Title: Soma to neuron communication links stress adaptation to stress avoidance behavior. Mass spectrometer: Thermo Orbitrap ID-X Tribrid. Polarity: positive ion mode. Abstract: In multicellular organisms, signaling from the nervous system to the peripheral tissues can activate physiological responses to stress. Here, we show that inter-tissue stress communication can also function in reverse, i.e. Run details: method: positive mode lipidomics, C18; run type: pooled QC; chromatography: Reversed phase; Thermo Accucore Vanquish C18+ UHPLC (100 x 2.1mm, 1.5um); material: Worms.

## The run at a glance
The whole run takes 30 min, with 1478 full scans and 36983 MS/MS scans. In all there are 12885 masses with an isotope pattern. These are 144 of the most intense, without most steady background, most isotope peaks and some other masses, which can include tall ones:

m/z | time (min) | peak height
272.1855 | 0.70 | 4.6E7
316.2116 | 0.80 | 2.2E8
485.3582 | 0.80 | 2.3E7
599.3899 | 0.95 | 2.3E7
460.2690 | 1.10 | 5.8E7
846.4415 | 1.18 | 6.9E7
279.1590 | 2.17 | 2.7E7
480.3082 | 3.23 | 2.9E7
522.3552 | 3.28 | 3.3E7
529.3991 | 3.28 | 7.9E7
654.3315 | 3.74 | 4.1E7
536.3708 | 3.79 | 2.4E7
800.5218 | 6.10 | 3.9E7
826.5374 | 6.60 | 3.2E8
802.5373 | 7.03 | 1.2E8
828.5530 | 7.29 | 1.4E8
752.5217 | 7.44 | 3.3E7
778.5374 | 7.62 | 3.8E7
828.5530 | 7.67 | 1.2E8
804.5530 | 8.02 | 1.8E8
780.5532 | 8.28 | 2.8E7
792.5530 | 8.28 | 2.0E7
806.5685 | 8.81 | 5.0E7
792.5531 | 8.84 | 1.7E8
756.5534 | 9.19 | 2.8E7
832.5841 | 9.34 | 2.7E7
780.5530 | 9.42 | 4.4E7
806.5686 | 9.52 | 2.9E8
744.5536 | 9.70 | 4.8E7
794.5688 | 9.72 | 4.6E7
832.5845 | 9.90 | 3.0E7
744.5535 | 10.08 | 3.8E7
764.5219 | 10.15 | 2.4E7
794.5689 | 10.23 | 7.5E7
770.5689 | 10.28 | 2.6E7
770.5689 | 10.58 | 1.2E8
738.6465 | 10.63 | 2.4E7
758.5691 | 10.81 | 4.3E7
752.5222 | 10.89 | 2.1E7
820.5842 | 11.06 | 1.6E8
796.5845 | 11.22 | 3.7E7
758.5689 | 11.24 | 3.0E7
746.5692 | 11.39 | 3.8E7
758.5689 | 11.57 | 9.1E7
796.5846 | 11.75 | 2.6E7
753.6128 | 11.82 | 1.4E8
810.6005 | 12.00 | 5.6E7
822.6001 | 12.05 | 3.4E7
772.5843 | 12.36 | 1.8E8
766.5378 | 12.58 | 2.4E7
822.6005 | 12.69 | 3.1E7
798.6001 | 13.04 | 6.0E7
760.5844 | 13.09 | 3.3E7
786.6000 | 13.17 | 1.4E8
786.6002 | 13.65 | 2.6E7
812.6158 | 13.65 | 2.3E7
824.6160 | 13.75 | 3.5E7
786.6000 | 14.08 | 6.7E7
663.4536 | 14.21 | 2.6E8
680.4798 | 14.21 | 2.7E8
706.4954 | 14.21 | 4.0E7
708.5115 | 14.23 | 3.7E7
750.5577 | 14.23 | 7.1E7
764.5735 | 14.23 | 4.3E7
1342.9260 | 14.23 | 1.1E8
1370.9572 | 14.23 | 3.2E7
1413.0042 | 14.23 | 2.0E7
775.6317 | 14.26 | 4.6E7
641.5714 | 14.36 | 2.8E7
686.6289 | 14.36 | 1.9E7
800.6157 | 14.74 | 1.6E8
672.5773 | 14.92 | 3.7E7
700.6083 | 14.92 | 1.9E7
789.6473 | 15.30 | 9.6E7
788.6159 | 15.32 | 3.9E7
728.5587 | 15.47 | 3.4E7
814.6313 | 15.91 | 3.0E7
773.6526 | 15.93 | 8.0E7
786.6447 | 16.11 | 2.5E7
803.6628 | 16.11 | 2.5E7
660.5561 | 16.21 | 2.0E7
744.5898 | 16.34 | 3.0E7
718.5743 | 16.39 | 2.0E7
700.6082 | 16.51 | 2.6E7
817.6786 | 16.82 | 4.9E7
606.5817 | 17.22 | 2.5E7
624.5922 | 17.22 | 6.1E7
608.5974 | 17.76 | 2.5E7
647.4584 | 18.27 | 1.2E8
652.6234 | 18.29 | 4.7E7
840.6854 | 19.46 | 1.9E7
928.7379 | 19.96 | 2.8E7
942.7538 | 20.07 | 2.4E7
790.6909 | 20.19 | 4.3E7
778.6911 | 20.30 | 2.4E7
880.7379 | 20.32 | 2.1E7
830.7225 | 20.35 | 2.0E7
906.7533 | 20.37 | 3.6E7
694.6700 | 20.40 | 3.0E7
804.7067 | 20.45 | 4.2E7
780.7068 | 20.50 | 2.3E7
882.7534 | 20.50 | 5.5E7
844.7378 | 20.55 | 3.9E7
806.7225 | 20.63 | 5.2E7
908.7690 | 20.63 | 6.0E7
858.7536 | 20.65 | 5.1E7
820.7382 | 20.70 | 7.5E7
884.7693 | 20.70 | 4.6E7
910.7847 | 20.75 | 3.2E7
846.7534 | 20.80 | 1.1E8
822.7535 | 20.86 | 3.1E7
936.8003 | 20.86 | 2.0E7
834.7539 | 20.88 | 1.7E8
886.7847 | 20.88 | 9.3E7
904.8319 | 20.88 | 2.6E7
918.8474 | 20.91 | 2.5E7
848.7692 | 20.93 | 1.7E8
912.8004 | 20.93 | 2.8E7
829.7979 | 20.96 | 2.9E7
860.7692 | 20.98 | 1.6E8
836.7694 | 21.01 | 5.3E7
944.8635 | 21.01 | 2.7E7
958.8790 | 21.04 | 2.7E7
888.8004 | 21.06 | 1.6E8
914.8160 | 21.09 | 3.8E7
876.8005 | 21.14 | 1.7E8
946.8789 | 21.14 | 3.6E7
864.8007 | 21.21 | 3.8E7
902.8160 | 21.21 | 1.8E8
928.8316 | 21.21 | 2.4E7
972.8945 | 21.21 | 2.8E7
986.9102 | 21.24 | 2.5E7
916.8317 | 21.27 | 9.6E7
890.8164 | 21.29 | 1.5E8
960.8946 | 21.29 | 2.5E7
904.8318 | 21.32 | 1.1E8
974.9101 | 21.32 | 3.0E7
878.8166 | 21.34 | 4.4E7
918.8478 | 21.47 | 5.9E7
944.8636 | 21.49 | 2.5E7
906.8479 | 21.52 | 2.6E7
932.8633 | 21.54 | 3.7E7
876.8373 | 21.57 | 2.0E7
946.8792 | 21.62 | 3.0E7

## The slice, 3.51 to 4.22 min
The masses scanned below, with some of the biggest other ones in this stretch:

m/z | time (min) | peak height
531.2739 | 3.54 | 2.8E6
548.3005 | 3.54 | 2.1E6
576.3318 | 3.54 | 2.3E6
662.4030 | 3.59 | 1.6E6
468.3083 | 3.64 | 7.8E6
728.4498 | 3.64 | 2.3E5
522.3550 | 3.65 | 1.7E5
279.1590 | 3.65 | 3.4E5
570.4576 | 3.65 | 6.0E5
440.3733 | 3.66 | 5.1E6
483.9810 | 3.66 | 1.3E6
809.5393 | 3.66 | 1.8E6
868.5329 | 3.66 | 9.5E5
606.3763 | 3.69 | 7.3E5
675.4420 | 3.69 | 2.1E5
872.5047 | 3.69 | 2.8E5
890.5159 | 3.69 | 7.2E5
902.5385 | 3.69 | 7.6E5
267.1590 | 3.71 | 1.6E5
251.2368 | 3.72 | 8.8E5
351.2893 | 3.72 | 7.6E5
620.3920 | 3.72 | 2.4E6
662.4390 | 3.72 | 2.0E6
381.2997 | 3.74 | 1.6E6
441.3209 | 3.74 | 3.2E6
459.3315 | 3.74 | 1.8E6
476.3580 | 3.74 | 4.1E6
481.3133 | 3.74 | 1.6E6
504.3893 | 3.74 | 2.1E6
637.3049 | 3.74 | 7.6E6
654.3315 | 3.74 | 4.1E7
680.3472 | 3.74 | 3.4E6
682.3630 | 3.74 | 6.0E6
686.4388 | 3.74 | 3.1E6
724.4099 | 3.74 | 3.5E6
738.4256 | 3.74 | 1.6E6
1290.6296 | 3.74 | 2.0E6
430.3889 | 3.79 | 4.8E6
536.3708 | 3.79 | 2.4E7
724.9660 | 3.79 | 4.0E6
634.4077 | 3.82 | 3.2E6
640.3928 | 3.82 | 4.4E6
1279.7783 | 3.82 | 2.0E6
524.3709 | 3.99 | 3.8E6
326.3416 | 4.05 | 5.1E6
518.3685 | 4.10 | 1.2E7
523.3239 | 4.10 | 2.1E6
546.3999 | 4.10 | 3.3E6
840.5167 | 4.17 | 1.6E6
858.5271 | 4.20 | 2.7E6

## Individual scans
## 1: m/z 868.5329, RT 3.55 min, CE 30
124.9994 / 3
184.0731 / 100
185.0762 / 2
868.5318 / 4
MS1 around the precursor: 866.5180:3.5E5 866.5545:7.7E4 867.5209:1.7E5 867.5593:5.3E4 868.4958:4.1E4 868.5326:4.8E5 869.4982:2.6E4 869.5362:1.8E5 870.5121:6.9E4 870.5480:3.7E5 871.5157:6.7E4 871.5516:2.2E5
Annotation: Ion formula probably C46H79NO12P+.
Peak formulas, by exact mass: 868.5318 C46H79NO12P+ precursor; 184.0731 C5H15NO4P+

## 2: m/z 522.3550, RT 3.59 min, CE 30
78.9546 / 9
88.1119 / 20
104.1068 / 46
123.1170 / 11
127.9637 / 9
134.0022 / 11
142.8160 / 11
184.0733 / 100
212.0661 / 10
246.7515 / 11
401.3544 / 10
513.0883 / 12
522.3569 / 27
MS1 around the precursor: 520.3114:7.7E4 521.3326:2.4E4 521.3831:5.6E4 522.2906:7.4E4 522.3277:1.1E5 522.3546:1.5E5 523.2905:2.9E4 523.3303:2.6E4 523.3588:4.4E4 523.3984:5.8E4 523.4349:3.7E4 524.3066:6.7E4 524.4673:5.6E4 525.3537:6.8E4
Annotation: Ion formula probably C26H53NO7P+. Class: Glycerophospholipids. The spectrum may be mixed.
Peak formulas, by exact mass: 522.3569 C26H53NO7P+ precursor; 184.0733 C5H15NO4P+; 123.1170 C9H15+; 104.1068 C5H14NO+; 88.1119 C5H14N+

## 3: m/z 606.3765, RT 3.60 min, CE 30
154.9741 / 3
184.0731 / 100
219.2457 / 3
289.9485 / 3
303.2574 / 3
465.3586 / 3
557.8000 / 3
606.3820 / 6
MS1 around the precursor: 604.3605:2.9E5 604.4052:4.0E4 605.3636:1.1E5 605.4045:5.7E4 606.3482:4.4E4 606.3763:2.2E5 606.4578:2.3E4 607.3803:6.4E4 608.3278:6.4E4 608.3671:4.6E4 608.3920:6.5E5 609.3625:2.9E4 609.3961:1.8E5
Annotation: C30H57NO9P+; most likely C30H58NO10P as [M+H-H2O]+. No structure assigned.
Peak formulas, by exact mass: 606.3820 C30H57NO9P+ precursor; 184.0731 C5H15NO4P+

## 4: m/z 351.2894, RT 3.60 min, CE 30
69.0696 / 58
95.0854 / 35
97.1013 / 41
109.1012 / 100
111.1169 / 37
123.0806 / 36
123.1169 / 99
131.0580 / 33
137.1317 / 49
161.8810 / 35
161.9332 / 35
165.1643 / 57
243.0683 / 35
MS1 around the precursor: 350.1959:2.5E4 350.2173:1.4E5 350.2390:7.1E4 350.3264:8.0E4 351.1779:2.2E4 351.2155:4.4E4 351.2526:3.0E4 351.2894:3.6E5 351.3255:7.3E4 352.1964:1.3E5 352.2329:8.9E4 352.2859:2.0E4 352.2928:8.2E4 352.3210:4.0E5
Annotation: Ion formula probably C22H39O3+.
Peak formulas, by exact mass: 165.1643 C12H21+ (C10H18O3 lost); 137.1317 C10H17+; 123.1169 C9H15+; 123.0806 C8H11O+; 111.1169 C8H15+; 109.1012 C8H13+; 97.1013 C7H13+; 95.0854 C7H11+; 69.0696 C5H9+

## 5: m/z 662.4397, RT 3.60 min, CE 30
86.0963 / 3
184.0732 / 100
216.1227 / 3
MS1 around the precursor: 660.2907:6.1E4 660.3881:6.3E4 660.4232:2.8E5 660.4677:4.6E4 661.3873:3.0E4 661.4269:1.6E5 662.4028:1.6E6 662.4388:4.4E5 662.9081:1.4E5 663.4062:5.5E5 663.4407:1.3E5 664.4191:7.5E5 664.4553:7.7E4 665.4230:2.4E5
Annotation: Probably PS O-28:2, C34H64NO9P, as [M+H]+. The spectrum may be mixed.
Peak formulas, by exact mass: 184.0732 C5H15NO4P+

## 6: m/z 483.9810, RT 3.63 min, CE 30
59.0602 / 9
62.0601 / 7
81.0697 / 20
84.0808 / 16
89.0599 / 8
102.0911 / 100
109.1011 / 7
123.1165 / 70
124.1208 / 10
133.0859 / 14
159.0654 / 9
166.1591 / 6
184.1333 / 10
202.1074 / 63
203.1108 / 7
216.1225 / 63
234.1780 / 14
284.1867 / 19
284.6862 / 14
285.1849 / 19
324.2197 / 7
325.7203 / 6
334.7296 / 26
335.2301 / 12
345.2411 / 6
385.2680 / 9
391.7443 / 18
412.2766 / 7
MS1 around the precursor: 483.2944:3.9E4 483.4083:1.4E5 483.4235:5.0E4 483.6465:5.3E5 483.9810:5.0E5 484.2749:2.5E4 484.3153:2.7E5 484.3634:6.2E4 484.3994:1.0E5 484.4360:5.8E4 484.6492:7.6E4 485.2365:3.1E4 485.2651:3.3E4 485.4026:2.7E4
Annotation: By mass alone: 166.1591 C11H20N+, 133.0859 C6H13O3+, 123.1165 C9H15+, 109.1011 C8H13+, 102.0911 C5H12NO+, 89.0599 C4H9O2+, 84.0808 C5H10N+, 81.0697 C6H9+, 62.0601 C2H8NO+, 59.0602 C2H7N2+. The spectrum may be mixed.

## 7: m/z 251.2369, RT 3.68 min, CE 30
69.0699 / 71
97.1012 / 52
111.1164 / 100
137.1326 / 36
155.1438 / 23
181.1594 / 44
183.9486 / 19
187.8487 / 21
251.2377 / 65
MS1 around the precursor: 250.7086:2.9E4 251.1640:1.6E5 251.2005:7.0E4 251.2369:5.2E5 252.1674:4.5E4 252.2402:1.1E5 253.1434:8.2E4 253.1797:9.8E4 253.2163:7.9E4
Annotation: Ion formula C17H31O+; adduct and structure open.
Peak formulas, by exact mass: 251.2377 C17H31O+ precursor; 137.1326 C10H17+ (C7H14O lost); 111.1164 C8H15+ (C9H16O lost); 97.1012 C7H13+ (C10H18O lost); 69.0699 C5H9+ (C12H22O lost)

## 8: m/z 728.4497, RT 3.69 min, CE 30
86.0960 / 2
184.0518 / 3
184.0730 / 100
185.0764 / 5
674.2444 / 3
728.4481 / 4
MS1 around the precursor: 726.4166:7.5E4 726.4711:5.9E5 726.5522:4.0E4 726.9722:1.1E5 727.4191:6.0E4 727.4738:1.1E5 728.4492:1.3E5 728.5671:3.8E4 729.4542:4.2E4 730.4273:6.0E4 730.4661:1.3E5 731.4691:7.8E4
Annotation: C38H67NO10P+; most likely C38H66NO10P as [M+H]+. No structure assigned.
Peak formulas, by exact mass: 728.4481 C38H67NO10P+ precursor; 184.0730 C5H15NO4P+

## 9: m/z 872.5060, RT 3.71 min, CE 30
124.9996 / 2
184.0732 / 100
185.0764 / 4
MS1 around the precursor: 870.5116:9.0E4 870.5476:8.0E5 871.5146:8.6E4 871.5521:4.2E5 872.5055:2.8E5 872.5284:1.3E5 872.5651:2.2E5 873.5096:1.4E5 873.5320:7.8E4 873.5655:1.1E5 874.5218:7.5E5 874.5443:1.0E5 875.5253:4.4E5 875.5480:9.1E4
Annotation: Ion formula probably C46H76NNaO11P+. This ion alone may not settle the call. The spectrum may be mixed.

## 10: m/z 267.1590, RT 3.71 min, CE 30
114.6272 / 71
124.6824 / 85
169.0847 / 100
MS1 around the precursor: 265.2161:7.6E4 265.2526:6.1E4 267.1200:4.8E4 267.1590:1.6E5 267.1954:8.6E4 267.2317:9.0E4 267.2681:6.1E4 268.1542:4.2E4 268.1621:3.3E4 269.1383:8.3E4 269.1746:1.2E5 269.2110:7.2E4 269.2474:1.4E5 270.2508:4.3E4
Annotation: Ion formula C15H23O4+; adduct and structure open. A better scan would help confirm this. Much of the strong signal is not assigned to this ion. The spectrum may be mixed.

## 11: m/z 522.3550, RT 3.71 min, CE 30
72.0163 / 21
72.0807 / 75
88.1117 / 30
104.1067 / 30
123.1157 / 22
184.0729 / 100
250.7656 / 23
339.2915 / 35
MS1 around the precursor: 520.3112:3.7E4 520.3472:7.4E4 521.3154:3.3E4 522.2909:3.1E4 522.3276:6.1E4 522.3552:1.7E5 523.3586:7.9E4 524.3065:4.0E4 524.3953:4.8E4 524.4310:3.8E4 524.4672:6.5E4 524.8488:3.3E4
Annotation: Fragments are those of a lysophosphatidylcholine. Mass fits LPC 18:1, C26H52NO7P, as [M+H]+.
Peak formulas, by exact mass: 339.2915 C24H37N+•; 184.0729 C5H15NO4P+; 123.1157 C9H15+; 104.1067 C5H14NO+; 88.1117 C5H14N+; 72.0807 C4H10N+

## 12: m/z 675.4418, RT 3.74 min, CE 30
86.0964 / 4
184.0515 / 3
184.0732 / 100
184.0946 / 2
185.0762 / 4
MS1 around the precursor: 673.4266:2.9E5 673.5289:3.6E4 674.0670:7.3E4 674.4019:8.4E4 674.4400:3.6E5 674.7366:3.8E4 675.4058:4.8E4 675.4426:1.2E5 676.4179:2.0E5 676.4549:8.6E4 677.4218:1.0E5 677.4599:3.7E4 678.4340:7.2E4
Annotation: Ion formula probably C35H65NO9P+. Class: Glycerophospholipids. What was isolated is the M+1 isotope of that ion.

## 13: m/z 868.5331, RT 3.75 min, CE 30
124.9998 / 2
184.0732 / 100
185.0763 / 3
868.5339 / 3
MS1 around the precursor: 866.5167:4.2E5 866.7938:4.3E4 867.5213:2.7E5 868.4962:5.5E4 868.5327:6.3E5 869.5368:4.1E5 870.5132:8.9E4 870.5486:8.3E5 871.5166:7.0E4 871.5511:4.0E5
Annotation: Ion formula probably C46H79NO12P+.
Peak formulas, by exact mass: 868.5339 C46H79NO12P+ precursor; 184.0732 C5H15NO4P+

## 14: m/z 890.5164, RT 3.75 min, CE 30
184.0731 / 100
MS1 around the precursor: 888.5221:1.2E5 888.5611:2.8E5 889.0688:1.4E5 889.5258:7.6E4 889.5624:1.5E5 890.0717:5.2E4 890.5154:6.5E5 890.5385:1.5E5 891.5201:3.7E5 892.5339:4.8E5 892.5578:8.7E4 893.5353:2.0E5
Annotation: Ion formula probably C46H78NNaO12P+. This ion alone may not settle the call.

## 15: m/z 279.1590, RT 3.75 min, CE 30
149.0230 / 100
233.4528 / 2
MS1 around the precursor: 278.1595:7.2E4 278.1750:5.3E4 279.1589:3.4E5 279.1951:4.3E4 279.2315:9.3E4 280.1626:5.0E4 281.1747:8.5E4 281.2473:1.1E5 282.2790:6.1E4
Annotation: Ion formula C16H23O4+; adduct and structure open. Class: Benzene and substituted derivatives. A better scan would help confirm this.
Peak formulas, by exact mass: 149.0230 C8H5O3+ (C8H18O lost)
Ranked candidates for C16H22O4 [M+H]+: Diisobutyl phthalate, CC(C)COC(=O)c1ccccc1C(=O)OCC(C)C 23%; Dibutyl phthalate, CCCCOC(=O)c1ccccc1C(=O)OCCCC 11%; Octyl hydrogen phthalate, CCCCCCCCOC(=O)c1ccccc1C(=O)O 3%; not listed 63%

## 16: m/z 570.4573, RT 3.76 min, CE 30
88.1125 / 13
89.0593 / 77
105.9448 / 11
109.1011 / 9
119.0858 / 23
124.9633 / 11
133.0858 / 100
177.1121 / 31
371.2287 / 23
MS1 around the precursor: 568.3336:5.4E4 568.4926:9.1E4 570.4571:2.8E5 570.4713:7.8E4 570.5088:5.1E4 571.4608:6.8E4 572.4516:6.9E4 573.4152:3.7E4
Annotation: C29H64NO9+; most likely C29H60O9 as [M+NH4]+. No structure assigned. Class: Organooxygen compounds.
Peak formulas, by exact mass: 177.1121 C8H17O4+; 133.0858 C6H13O3+; 119.0858 C9H11+; 109.1011 C8H13+; 89.0593 C4H9O2+
Ranked candidates for C29H60O9 [M+NH4]+: CCCCCCCCCCCC(C)OCCOCCOCCOCCOCCOCCOCCOCCO 26%; CCCCCCCCCCCCCOCCOCCOCCOCCOCCOCCOCCOCCO 14%; CCCCCCCCCCC(CC)OCCOCCOCCOCCOCCOCCOCCOCCO (in silico) 4%; CCCCCCC(CCCCCC)OCCOCCOCCOCCOCCOCCOCCOCCO (in silico) 3%; not listed 53%

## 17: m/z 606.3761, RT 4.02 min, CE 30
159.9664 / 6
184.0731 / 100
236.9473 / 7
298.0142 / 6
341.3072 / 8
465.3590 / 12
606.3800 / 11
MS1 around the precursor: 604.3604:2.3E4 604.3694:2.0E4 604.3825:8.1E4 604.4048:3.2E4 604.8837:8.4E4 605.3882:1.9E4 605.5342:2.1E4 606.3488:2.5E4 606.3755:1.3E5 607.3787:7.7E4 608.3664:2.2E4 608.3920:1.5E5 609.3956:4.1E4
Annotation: Ion formula probably C30H57NO9P+.
Peak formulas, by exact mass: 606.3800 C30H57NO9P+ precursor; 184.0731 C5H15NO4P+

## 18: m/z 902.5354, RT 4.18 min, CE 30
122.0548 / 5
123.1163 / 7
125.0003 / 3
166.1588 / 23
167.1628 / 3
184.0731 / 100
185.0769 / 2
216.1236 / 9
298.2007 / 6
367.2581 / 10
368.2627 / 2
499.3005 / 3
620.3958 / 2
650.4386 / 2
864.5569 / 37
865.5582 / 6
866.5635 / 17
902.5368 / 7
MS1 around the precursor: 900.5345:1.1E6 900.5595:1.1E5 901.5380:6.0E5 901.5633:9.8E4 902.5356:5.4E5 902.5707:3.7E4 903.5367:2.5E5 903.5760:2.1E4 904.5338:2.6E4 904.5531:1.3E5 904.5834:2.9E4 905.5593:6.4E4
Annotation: By mass alone: 166.1588 C11H20N+, 123.1163 C9H15+.

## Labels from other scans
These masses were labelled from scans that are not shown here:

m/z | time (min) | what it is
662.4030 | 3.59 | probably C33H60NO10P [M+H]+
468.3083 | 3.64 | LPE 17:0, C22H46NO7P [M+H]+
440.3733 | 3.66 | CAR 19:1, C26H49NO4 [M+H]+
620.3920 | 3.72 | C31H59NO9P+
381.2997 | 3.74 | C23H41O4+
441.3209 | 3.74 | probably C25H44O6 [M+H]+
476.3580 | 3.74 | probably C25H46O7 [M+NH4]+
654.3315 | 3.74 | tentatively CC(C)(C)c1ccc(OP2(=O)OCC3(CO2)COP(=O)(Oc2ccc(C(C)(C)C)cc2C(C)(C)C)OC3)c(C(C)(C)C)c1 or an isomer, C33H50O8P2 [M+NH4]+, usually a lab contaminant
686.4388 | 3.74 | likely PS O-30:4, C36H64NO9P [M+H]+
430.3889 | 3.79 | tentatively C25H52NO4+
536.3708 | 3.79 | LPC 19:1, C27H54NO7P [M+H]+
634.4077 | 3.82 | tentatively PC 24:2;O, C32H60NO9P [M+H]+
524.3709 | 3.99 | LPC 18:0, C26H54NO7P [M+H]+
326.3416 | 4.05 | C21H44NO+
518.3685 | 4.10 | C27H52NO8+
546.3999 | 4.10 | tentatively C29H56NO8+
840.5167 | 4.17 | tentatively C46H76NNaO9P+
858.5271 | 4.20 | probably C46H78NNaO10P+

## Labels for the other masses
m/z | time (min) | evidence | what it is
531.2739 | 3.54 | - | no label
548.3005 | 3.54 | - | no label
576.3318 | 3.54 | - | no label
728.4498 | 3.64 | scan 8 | probably C38H66NO10P [M+H]+
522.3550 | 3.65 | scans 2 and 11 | LPC 18:1, C26H52NO7P [M+H]+
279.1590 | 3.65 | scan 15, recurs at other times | probably C16H23O4+ (perhaps background, or a peak's tail)
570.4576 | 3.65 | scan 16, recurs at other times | probably C29H60O9 [M+NH4]+ (perhaps background, or a peak's tail)
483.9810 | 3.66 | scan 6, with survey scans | probably an isotope peak of 483.6465
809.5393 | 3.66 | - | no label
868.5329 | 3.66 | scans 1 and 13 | tentatively C46H79NO12P+
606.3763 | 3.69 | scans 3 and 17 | probably C30H58NO10P [M+H-H2O]+
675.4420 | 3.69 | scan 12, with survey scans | probably an isotope peak of 674.4392
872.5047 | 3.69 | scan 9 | tentatively C46H76NNaO11P+ (the spectrum may be mixed)
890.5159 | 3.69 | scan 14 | tentatively C46H78NNaO12P+
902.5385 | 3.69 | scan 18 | no label
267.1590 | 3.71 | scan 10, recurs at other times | probably C15H23O4+ (the spectrum may be mixed) (perhaps background, or a peak's tail)
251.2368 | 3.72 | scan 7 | C17H31O+
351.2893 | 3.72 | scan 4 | tentatively C22H39O3+
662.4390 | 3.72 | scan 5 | likely PS O-28:2, C34H64NO9P [M+H]+ (the spectrum may be mixed)
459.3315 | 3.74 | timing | probably [M+H]+ of the molecule that gives 476.3580 (C25H46O7)
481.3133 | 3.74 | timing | probably [M+Na]+ of the molecule that gives 476.3580 (C25H46O7)
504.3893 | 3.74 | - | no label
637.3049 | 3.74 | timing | probably [M+H]+ of the molecule that gives 654.3315 (C33H50O8P2), usually a lab contaminant
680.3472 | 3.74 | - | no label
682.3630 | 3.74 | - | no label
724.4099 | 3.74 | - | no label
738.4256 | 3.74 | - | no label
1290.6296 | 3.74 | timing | probably [2M+NH4]+ of the molecule that gives 654.3315 (C33H50O8P2), usually a lab contaminant
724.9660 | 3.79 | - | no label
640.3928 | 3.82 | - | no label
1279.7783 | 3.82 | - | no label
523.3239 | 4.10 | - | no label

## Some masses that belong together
- At 3.74 min, 3 masses probably come from one molecule, tentatively CC(C)(C)c1ccc(OP2(=O)OCC3(CO2)COP(=O)(Oc2ccc(C(C)(C)C)cc2C(C)(C)C)OC3)c(C(C)(C)C)c1 or an isomer (C33H50O8P2), usually a lab contaminant: 654.3315 [M+NH4]+, 637.3049 [M+H]+ and 1290.6296 [2M+NH4]+.
- At 3.74 min, 3 masses probably come from one molecule, C25H46O7: 476.3580 [M+NH4]+, 459.3315 [M+H]+ and 481.3133 [M+Na]+.